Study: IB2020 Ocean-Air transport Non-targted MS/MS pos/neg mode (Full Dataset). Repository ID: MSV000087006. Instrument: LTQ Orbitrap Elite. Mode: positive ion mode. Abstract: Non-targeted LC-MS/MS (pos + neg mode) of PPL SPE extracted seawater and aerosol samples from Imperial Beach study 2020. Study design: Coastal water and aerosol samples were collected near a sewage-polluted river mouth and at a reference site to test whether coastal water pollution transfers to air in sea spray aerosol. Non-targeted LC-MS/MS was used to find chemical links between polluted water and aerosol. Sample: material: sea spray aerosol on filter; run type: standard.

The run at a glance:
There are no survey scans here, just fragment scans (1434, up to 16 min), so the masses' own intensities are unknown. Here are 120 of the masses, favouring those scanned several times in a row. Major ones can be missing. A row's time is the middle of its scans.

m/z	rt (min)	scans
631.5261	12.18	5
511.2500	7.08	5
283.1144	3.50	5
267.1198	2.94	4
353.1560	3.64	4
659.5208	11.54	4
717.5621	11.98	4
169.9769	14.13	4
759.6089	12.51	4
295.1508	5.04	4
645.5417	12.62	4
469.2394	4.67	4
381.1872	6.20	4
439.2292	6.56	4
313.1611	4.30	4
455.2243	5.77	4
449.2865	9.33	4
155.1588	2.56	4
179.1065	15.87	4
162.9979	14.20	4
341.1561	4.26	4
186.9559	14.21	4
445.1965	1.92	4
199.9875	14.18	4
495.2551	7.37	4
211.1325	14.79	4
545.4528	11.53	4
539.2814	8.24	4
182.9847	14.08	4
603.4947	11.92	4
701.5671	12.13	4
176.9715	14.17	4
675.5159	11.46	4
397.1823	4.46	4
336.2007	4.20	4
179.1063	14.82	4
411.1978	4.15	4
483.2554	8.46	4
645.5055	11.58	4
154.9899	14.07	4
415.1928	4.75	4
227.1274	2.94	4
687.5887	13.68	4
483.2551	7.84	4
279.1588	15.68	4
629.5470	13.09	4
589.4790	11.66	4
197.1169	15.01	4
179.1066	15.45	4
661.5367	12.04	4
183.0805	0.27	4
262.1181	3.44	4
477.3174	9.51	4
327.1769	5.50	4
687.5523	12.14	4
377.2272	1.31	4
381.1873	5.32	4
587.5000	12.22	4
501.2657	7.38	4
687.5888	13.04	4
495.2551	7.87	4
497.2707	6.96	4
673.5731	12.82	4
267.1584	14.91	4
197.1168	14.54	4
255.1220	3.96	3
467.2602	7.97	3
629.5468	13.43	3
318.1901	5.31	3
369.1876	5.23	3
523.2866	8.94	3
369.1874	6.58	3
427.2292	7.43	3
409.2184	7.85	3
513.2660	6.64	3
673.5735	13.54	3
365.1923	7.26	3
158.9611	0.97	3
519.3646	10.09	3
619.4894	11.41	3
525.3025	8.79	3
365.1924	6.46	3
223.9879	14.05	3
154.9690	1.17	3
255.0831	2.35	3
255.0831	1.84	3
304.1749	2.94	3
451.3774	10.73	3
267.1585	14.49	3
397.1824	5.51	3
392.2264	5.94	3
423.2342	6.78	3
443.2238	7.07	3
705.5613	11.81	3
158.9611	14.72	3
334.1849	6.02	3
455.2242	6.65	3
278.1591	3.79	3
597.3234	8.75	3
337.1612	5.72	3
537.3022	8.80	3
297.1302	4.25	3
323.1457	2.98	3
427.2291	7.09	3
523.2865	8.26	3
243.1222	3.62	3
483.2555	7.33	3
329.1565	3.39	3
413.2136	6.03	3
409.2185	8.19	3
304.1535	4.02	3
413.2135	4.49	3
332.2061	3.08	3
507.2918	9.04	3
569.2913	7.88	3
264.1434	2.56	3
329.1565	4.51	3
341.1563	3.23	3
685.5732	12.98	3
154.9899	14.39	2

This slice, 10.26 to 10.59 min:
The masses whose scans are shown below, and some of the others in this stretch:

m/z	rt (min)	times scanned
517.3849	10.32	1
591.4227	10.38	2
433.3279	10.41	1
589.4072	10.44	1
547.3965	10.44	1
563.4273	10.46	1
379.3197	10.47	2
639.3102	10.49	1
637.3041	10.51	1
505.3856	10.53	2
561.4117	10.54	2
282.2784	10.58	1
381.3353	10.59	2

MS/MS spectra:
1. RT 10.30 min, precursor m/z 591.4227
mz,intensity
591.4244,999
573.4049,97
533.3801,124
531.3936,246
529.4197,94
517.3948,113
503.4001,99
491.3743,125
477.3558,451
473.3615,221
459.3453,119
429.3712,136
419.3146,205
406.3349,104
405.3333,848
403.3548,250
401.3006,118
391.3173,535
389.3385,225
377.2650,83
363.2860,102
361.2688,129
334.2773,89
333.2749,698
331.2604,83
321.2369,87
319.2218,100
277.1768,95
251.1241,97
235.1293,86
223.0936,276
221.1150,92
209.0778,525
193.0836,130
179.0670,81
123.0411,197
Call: Best ion formula, uncertain: C33H60NaO7+. A better scan would help confirm this.
Annotated peaks:
  591.4244: C33H60NaO7+ (precursor)
  529.4197: C32H58NaO4+ (loss of CH2O3)
  491.3743: C30H51O5+
  459.3453: C27H48NaO4+
  401.3006: C24H42NaO3+
  361.2688: C21H38NaO3+
  333.2749: C20H38NaO2+
  321.2369: C18H34NaO3+
  319.2218: C18H32NaO3+
  277.1768: C15H26NaO3+
  251.1241: C12H20NaO4+
  235.1293: C12H20NaO3+
  223.0936: C10H16NaO4+
  209.0778: C9H14NaO4+
  193.0836: C9H14NaO3+
  179.0670: C8H12NaO3+

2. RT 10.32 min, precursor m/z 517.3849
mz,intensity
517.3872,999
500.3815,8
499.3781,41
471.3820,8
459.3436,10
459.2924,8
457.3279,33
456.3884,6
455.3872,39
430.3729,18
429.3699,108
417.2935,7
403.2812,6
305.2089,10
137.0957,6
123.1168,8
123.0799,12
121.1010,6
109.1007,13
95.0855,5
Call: Ranked ion formulas (unconfirmed): C32H53O5+ 0.80; C30H54NaO5+ 0.16. If C32H53O5+: peaks explained: 499.3781 C32H51O4+, 471.3820 C31H51O3+, 459.3436 C29H47O4+, 457.3279 C29H45O4+, 455.3872 C31H51O2+, 429.3699 C29H49O2+, 403.2812 C25H39O4+, 305.2089 C19H29O3+, 137.0957 C9H13O+, 123.1168 C9H15+, 121.1010 C9H13+, 109.1007 C8H13+, 95.0855 C7H11+.

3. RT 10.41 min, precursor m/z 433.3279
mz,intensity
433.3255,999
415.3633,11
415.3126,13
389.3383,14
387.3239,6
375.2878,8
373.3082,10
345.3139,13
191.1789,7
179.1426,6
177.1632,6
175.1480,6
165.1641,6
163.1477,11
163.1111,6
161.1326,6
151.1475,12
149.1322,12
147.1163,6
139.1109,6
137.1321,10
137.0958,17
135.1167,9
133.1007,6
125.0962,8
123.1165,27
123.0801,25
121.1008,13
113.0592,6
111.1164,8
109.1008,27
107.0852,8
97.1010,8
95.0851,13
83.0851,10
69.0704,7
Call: Losses from the precursor: CO2 to 389.3383, CH2O2 to 387.3239, C2H4O2 to 373.3082. Ranked ion formulas (unconfirmed): C27H45O4+ 0.60; C22H45N2O6+ 0.10. If C27H45O4+: fragment formulas: 389.3383 C26H45O2+, 387.3239 C26H43O2+, 375.2878 C24H39O3+, 373.3082 C25H41O2+, 345.3139 C24H41O+, 191.1789 C14H23+, 179.1426 C12H19O+, 177.1632 C13H21+, 175.1480 C13H19+, 165.1641 C12H21+, 163.1477 C12H19+, 163.1111 C11H15O+, 161.1326 C12H17+, 151.1475 C11H19+, 149.1322 C11H17+, 147.1163 C11H15+, 139.1109 C9H15O+, 137.1321 C10H17+, 137.0958 C9H13O+, 135.1167 C10H15+, 133.1007 C10H13+, 125.0962 C8H13O+, 123.1165 C9H15+, 121.1008 C9H13+, 113.0592 C6H9O2+, 111.1164 C8H15+, 109.1008 C8H13+, 107.0852 C8H11+, 97.1010 C7H13+, 95.0851 C7H11+, 83.0851 C6H11+, 69.0704 C5H9+. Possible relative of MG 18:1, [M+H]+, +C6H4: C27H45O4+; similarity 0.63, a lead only.

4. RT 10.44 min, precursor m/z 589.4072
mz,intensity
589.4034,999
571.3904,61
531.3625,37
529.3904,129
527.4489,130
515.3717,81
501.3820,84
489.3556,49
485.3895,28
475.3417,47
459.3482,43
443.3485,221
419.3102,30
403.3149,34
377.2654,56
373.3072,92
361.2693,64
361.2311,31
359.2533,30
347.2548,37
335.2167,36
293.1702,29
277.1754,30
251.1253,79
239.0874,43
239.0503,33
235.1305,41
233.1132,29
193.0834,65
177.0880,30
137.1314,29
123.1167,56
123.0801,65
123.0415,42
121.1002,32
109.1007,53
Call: Losses from the precursor: C6H10O4 to 443.3485. By mass alone: 123.1167 C9H15+, 109.1007 C8H13+.

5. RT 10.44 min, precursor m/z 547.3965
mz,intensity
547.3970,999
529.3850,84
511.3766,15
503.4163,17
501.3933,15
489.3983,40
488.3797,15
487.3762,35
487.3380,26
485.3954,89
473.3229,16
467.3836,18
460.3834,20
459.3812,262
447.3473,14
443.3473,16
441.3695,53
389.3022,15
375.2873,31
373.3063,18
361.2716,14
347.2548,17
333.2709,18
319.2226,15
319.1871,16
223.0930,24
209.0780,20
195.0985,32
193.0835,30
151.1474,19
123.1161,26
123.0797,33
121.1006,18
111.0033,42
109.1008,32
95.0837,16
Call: C31H56NaO6+; most likely C31H56O6 as [M+Na]+. No structure assigned.
Annotated peaks:
  547.3970: C31H56NaO6+ (precursor)
  529.3850: C31H54NaO5+ (loss of H2O)
  501.3933: C30H54NaO4+ (loss of CH2O2)
  487.3380: C28H48NaO5+ (loss of C3H8O)
  485.3954: C30H54NaO3+ (loss of CH2O3)
  473.3229: C27H46NaO5+ (loss of C4H10O)
  467.3836: C30H52NaO2+ (loss of CH4O4)
  447.3473: C28H47O4+
  443.3473: C27H48NaO3+
  319.2226: C18H32NaO3+
  319.1871: C17H28NaO4+
  223.0930: C10H16NaO4+
  209.0780: C9H14NaO4+
  195.0985: C9H16NaO3+
  193.0835: C9H14NaO3+
  151.1474: C11H19+
  123.1161: C9H15+
  121.1006: C9H13+
  109.1008: C8H13+

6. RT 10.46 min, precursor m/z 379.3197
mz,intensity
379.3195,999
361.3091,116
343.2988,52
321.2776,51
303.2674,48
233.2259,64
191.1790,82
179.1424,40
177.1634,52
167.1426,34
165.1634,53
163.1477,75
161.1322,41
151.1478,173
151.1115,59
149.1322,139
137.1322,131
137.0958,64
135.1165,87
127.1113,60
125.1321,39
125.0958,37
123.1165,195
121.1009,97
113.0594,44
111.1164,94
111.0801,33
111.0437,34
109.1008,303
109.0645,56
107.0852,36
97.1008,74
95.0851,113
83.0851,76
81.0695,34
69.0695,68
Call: Ion formula C24H43O3+; adduct and structure open.
Annotated peaks:
  379.3195: C24H43O3+ (precursor)
  361.3091: C24H41O2+ (loss of H2O)
  343.2988: C24H39O+ (loss of 2 H2O)
  321.2776: C21H37O2+ (loss of C3H6O)
  303.2674: C21H35O+ (loss of C3H8O2)
  233.2259: C17H29+
  191.1790: C14H23+
  179.1424: C12H19O+
  177.1634: C13H21+
  167.1426: C11H19O+
  165.1634: C12H21+
  163.1477: C12H19+
  161.1322: C12H17+
  151.1478: C11H19+
  151.1115: C10H15O+
  149.1322: C11H17+
  137.1322: C10H17+
  137.0958: C9H13O+
  135.1165: C10H15+
  127.1113: C8H15O+
  125.1321: C9H17+
  125.0958: C8H13O+
  123.1165: C9H15+
  121.1009: C9H13+
  113.0594: C6H9O2+
  111.1164: C8H15+
  111.0801: C7H11O+
  111.0437: C6H7O2+
  109.1008: C8H13+
  109.0645: C7H9O+
  107.0852: C8H11+
  97.1008: C7H13+
  95.0851: C7H11+
  83.0851: C6H11+
  81.0695: C6H9+
  69.0695: C5H9+

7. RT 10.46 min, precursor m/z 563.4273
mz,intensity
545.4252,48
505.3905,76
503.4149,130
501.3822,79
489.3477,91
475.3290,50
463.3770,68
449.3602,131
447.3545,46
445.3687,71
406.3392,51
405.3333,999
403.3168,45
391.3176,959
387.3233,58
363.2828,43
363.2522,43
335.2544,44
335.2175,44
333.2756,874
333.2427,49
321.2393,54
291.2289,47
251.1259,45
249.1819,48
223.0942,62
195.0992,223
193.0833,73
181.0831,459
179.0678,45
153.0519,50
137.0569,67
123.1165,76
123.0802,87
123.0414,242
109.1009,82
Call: By mass alone: 123.1165 C9H15+, 109.1009 C8H13+.

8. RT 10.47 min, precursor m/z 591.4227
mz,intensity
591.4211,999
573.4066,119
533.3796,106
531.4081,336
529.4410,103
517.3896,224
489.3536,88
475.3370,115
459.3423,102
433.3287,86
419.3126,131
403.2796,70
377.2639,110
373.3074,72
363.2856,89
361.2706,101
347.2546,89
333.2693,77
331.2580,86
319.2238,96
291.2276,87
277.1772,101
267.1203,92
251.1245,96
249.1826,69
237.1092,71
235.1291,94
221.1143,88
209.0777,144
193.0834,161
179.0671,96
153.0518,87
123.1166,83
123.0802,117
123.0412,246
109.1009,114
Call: C33H60NaO7+; most likely C33H60O7 as [M+Na]+. No structure assigned.
Annotated peaks:
  591.4211: C33H60NaO7+ (precursor)
  517.3896: C32H53O5+
  475.3370: C27H48NaO5+
  459.3423: C27H48NaO4+
  403.2796: C23H40NaO4+
  377.2639: C21H38NaO4+
  363.2856: C21H40NaO3+
  331.2580: C20H36NaO2+
  291.2276: C17H32NaO2+
  251.1245: C12H20NaO4+
  237.1092: C11H18NaO4+
  235.1291: C12H20NaO3+
  221.1143: C11H18NaO3+
  209.0777: C9H14NaO4+
  193.0834: C9H14NaO3+
  179.0671: C8H12NaO3+
  153.0518: C6H10NaO3+
  123.1166: C9H15+
  109.1009: C8H13+
Ranked candidates for C33H60O7 [M+Na]+:
  CCCC(C)C=C(C)C(O)C(C)C=CCCC(O)C(C)C(O)C(C)C(O)C(C)C1OC(C(C)C(=O)O)CCC1C, p=10%
  other, p=90%

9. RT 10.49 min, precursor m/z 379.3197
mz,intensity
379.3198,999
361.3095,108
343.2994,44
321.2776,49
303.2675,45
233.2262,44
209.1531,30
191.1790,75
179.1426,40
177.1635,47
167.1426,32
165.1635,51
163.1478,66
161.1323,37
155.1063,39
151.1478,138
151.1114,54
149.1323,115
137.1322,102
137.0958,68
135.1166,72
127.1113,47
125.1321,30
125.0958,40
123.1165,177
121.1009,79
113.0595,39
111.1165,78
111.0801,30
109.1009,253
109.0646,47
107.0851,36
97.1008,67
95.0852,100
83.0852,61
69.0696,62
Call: Ion formula C24H43O3+; adduct and structure open.
Annotated peaks:
  379.3198: C24H43O3+ (precursor)
  361.3095: C24H41O2+ (loss of H2O)
  343.2994: C24H39O+ (loss of 2 H2O)
  321.2776: C21H37O2+ (loss of C3H6O)
  303.2675: C21H35O+ (loss of C3H8O2)
  233.2262: C17H29+
  209.1531: C13H21O2+
  191.1790: C14H23+
  179.1426: C12H19O+
  177.1635: C13H21+
  167.1426: C11H19O+
  165.1635: C12H21+
  163.1478: C12H19+
  161.1323: C12H17+
  155.1063: C9H15O2+
  151.1478: C11H19+
  151.1114: C10H15O+
  149.1323: C11H17+
  137.1322: C10H17+
  137.0958: C9H13O+
  135.1166: C10H15+
  127.1113: C8H15O+
  125.1321: C9H17+
  125.0958: C8H13O+
  123.1165: C9H15+
  121.1009: C9H13+
  113.0595: C6H9O2+
  111.1165: C8H15+
  111.0801: C7H11O+
  109.1009: C8H13+
  109.0646: C7H9O+
  107.0851: C8H11+
  97.1008: C7H13+
  95.0852: C7H11+
  83.0852: C6H11+
  69.0696: C5H9+

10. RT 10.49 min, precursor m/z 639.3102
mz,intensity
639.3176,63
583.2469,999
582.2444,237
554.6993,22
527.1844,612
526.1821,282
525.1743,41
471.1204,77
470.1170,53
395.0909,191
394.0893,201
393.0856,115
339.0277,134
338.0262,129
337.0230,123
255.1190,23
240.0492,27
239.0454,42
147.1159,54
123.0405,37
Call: Best ion formula, uncertain: C33H51O8P2+. What was isolated is the M+2 isotope of that ion.

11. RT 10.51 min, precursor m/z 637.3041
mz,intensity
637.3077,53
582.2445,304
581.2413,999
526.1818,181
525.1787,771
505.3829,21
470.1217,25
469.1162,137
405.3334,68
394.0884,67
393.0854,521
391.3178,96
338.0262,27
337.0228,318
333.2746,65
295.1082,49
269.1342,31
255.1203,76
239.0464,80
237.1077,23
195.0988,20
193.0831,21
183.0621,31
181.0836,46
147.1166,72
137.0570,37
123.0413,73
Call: Best ion formula, uncertain: C33H51O8P2+.
Annotated peaks:
  637.3077: C33H51O8P2+ (precursor)
  581.2413: C29H43O8P2+ (loss of C4H8)
  525.1787: C25H35O8P2+
  469.1162: C21H27O8P2+
  405.3334: C26H45O3+
  393.0854: C15H23O8P2+
  391.3178: C25H43O3+
  255.1203: C13H19O5+
  239.0464: C11H12O4P+
  147.1166: C11H15+
Ranked candidates for C33H50O8P2 [M+H]+:
  CC(C)(C)c1ccc(OP2(=O)OCC3(CO2)COP(=O)(Oc2ccc(C(C)(C)C)cc2C(C)(C)C)OC3)c(C(C)(C)C)c1, p=47%
  other, p=53%

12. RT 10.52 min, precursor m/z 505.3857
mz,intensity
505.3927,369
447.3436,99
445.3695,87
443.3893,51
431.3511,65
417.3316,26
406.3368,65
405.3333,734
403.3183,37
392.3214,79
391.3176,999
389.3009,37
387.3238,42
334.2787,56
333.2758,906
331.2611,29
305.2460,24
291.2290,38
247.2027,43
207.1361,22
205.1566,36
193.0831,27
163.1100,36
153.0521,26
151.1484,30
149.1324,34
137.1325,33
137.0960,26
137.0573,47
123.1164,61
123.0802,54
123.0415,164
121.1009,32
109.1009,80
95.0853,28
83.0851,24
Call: By mass alone: 123.1164 C9H15+, 109.1009 C8H13+.

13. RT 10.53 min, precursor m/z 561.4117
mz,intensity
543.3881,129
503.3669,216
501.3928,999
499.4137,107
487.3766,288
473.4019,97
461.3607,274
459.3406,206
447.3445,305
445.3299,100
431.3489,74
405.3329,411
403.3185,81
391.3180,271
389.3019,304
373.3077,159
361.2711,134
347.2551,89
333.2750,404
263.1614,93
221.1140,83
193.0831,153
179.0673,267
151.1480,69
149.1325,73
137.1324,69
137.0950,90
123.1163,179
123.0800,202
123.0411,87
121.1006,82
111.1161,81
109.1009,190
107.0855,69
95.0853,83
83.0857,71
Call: Losses from the precursor: C2H4O2 to 501.3928. By mass alone: 151.1480 C11H19+, 149.1325 C11H17+, 137.1324 C10H17+, 123.1163 C9H15+, 121.1006 C9H13+, 111.1161 C8H15+, 109.1009 C8H13+, 107.0855 C8H11+, 95.0853 C7H11+, 83.0857 C6H11+.

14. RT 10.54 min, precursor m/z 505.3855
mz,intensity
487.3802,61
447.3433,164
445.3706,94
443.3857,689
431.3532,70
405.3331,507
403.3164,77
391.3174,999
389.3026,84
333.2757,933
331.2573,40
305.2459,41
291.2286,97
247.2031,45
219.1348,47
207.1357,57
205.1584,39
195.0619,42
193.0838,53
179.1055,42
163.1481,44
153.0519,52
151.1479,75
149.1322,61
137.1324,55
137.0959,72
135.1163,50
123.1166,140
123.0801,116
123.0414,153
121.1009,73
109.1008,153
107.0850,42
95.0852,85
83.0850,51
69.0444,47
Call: By mass alone: 151.1479 C11H19+, 149.1322 C11H17+, 137.1324 C10H17+, 135.1163 C10H15+, 123.1166 C9H15+, 121.1009 C9H13+, 109.1008 C8H13+, 95.0852 C7H11+, 83.0850 C6H11+.

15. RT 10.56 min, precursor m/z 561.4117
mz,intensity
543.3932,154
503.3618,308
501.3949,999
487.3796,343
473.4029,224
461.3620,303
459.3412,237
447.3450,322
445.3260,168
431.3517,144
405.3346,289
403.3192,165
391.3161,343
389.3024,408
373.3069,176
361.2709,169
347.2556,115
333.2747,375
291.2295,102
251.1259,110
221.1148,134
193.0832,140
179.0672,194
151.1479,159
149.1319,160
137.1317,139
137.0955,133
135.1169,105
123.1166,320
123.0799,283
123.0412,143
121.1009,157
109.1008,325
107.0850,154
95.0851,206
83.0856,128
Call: By mass alone: 151.1479 C11H19+, 149.1319 C11H17+, 137.1317 C10H17+, 135.1169 C10H15+, 123.1166 C9H15+, 121.1009 C9H13+, 109.1008 C8H13+, 107.0850 C8H11+, 95.0851 C7H11+, 83.0856 C6H11+.

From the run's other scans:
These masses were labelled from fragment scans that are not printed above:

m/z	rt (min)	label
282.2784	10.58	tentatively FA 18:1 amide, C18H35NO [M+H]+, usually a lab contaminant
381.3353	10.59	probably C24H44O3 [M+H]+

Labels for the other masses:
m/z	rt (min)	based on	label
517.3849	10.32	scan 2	not assigned
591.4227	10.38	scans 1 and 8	probably C33H60O7 [M+Na]+
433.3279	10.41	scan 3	not assigned
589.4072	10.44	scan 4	not assigned
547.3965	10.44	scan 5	probably C31H56O6 [M+Na]+
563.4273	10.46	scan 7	not assigned
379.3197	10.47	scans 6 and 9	C24H43O3+
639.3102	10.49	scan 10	perhaps an isotope peak of C33H51O8P2+
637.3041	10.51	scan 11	tentatively C33H51O8P2+
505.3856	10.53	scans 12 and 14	not assigned
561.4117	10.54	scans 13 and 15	not assigned